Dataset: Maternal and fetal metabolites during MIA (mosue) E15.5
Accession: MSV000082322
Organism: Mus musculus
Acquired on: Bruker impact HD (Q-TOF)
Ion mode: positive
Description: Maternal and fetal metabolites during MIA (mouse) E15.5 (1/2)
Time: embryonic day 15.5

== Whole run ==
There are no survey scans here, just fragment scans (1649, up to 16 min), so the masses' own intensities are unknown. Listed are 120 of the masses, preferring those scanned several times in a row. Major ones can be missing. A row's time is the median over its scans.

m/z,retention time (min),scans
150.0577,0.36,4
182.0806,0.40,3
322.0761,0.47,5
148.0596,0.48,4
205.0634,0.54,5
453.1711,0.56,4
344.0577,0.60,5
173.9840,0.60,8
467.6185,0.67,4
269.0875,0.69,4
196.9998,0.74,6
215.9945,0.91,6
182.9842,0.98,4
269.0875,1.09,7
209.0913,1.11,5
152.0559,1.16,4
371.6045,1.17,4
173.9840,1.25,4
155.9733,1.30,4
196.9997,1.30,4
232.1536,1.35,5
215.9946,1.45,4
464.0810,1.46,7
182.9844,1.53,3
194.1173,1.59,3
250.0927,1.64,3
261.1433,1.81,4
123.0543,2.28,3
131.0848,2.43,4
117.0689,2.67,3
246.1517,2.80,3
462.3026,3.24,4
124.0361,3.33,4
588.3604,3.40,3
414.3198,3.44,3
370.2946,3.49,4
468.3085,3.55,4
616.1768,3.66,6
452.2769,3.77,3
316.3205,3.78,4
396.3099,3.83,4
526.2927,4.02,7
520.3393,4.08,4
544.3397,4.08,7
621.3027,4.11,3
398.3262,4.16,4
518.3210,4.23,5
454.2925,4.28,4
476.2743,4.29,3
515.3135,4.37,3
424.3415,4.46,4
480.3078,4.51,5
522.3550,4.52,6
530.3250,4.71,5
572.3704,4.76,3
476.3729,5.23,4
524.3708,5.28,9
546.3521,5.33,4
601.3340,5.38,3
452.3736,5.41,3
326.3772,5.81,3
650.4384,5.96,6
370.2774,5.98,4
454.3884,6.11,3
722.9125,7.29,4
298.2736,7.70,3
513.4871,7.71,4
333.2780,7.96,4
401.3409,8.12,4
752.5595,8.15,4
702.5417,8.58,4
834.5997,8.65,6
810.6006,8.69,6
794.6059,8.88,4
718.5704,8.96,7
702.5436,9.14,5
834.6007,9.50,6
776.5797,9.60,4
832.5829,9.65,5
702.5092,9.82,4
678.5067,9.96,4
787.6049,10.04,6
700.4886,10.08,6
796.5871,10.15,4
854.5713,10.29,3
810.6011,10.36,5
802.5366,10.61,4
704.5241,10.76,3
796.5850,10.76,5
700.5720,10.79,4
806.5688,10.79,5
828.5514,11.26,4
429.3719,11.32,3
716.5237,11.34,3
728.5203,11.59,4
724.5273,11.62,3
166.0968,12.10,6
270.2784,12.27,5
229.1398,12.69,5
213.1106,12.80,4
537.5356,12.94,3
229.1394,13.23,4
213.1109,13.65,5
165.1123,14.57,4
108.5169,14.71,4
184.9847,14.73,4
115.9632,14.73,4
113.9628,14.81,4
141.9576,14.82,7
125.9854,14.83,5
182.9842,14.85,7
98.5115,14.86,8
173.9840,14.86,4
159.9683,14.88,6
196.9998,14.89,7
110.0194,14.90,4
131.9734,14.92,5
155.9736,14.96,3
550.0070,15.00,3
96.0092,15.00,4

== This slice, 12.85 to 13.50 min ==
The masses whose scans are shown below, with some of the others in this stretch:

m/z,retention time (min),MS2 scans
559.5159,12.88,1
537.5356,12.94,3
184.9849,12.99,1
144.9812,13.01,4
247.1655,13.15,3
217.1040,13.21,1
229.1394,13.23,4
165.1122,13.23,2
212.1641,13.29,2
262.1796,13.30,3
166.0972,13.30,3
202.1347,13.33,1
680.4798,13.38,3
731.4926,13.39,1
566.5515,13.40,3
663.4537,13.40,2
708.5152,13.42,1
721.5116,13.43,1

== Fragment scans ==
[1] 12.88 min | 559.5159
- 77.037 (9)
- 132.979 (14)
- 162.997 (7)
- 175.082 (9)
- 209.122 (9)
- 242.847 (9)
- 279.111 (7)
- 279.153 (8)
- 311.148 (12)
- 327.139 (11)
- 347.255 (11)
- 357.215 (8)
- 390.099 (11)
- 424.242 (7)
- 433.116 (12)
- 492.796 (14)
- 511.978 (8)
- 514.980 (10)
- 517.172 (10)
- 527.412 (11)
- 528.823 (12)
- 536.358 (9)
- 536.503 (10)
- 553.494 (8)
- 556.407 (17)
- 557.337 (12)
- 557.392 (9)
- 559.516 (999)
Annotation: Ion formula C34H68N2NaO2+; adduct and structure open. This ion alone may not settle the call.

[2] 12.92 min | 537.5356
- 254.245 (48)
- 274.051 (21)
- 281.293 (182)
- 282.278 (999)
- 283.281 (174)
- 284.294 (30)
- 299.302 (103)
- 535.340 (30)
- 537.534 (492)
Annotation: [M+H]+ of C34H68N2O2; a weak lead is N-[2-(hexadecanoylamino)ethyl]hexadecanamide, CCCCCCCCCCCCCCCC(=O)NCCNC(=O)CCCCCCCCCCCCCCC or something close to it. This scan alone may not settle the call. (p = 0.60)

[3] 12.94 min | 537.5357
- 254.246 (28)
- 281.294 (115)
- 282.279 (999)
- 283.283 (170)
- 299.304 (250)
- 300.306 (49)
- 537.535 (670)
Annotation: [M+H]+ of C34H68N2O2; a weak lead is N-[2-(hexadecanoylamino)ethyl]hexadecanamide, CCCCCCCCCCCCCCCC(=O)NCCNC(=O)CCCCCCCCCCCCCCC or something close to it. (p = 0.68) Likely class: Fatty Acyls.

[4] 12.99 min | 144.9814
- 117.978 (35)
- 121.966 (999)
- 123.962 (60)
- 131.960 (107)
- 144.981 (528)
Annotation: Reads as inorganic or metal-containing ion. (p = 0.80)

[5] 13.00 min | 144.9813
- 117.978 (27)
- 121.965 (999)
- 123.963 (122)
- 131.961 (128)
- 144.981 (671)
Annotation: Reads as inorganic or metal-containing ion. (p = 0.80)

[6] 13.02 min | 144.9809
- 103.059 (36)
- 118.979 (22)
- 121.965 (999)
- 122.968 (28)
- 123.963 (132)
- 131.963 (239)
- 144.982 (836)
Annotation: Reads as inorganic or metal-containing ion. (p = 0.80)

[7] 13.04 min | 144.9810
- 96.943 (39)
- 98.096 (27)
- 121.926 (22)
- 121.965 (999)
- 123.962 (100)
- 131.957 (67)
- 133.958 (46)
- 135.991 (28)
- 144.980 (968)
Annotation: Reads as inorganic or metal-containing ion. (p = 0.80)

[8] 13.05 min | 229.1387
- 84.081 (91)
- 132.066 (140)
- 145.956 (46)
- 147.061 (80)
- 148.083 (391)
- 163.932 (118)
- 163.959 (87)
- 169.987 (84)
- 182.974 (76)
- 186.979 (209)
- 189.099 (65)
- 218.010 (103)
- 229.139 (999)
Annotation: By mass alone: 84.081 C5H10N+. Often a marker: 84.081 (lysine or pipecolate immonium); isomers are possible.

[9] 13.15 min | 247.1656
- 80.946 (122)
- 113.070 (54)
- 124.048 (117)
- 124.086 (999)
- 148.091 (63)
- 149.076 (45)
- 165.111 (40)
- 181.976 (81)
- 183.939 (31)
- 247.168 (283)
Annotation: Best ion formula, uncertain: C12H19N6+. This scan alone may not settle the call. (p = 0.62)

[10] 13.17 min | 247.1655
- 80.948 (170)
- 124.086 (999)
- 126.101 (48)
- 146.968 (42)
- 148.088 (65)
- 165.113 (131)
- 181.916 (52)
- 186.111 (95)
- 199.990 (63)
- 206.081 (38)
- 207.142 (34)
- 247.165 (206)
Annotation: Best ion formula, uncertain: C12H19N6+. This scan alone may not settle the call. (p = 0.60)

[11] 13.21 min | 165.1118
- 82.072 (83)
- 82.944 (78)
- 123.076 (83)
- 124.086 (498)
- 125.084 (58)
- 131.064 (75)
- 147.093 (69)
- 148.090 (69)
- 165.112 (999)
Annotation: Best ion formula, uncertain: C7H17O4+.

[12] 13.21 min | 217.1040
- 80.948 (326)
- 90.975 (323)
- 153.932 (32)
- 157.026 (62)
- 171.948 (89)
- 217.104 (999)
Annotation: Reads as inorganic or metal-containing ion. This scan alone may not settle the call. (p = 0.76)

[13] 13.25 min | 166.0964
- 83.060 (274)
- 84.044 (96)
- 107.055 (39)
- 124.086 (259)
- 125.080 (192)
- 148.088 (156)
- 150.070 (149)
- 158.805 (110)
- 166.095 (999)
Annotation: Mass differences fit C2H2O to 124.086. Best ion formula, uncertain: C8H12N3O+. This scan alone may not settle the call.

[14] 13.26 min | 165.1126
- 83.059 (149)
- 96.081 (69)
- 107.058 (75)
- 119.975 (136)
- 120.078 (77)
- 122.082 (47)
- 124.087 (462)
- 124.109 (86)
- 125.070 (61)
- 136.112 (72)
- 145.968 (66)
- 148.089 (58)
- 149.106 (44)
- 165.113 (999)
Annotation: Best ion formula, uncertain: C8H13N4+. This scan alone may not settle the call. (p = 0.89)

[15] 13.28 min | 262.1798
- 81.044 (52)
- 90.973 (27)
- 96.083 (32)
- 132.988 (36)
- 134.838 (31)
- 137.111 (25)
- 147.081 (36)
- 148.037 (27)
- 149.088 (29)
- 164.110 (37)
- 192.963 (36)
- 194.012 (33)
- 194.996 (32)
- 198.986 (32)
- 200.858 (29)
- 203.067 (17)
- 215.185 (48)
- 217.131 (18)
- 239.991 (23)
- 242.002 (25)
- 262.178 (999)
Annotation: Best ion formula, uncertain: C16H24NO2+. This scan alone may not settle the call.

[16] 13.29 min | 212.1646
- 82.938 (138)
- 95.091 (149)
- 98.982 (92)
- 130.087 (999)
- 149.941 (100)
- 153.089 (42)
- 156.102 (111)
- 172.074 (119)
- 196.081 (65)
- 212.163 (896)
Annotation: Mass differences fit C4H8 to 156.102. Ion formula C12H22NO2+; adduct and structure open. This scan alone may not settle the call.

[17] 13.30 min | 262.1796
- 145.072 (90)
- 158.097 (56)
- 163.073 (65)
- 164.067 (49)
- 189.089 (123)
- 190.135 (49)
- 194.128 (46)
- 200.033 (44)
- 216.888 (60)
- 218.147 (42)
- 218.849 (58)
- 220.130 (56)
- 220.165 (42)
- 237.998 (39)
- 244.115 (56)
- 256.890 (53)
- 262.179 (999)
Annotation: Best ion formula, uncertain: C16H24NO2+.

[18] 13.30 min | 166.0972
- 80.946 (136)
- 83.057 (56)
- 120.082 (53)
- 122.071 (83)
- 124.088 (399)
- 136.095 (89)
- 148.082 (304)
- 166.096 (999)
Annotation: Best ion formula, uncertain: C8H12N3O+. This scan alone may not settle the call.

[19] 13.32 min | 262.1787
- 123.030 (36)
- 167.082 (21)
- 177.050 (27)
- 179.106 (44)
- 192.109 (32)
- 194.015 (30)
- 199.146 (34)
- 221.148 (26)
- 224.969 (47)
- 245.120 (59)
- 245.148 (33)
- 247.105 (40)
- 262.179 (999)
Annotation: Best ion formula, uncertain: C16H24NO2+. This scan alone may not settle the call.

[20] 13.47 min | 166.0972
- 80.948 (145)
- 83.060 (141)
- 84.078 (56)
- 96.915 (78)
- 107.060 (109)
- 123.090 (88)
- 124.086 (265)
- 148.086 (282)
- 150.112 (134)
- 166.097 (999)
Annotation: C8H12N3O+; most likely C8H11N3O as [M+H]+. No structure assigned. (p = 0.93).
Structure candidates for C8H11N3O [M+H]+, most likely first:
CC(=O)Nc1c(N)cccc1N (in silico) (0.06)
CC(=O)Nc1nc(N)ccc1C (in silico) (0.04)
none of these (0.90)

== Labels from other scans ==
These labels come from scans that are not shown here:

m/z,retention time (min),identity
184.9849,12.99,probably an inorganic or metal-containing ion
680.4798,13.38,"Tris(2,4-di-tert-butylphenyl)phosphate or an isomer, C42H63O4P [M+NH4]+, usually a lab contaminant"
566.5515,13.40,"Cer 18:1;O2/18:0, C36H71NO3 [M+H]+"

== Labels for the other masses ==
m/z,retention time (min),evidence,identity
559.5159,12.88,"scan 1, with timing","probably [M+Na]+ of the molecule that gives 537.5356 (tentatively N-[2-(hexadecanoylamino)ethyl]hexadecanamide or an isomer), usually a lab contaminant"
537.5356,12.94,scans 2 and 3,"tentatively N-[2-(hexadecanoylamino)ethyl]hexadecanamide or an isomer, C34H68N2O2 [M+H]+, usually a lab contaminant"
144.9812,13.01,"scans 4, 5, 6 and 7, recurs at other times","probably an inorganic or metal-containing ion (perhaps background, or a peak's tail)"
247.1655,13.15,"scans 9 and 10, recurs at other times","tentatively C12H19N6+ (perhaps background, or a peak's tail)"
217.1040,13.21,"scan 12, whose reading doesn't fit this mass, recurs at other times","no label (perhaps background, or a peak's tail)"
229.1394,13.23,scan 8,no label
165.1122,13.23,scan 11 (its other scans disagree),tentatively C7H17O4+
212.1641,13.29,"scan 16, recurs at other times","probably C12H22NO2+ (perhaps background, or a peak's tail)"
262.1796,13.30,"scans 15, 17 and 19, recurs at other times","tentatively C16H24NO2+ (perhaps background, or a peak's tail)"
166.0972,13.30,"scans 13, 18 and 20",probably C8H11N3O [M+H]+
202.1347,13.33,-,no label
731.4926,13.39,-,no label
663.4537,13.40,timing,"probably [M+H]+ of the molecule that gives 680.4798 (Tris(2,4-di-tert-butylphenyl)phosphate or an isomer), usually a lab contaminant"
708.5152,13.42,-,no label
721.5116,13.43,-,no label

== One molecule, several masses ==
- At 12.94 min, 2 masses probably come from one molecule, tentatively N-[2-(hexadecanoylamino)ethyl]hexadecanamide or an isomer (C34H68N2O2), usually a lab contaminant: 537.5356 [M+H]+ and 559.5159 [M+Na]+.
- At 13.38 min, 2 masses probably come from one molecule, Tris(2,4-di-tert-butylphenyl)phosphate or an isomer (C42H63O4P), usually a lab contaminant: 680.4798 [M+NH4]+ and 663.4537 [M+H]+.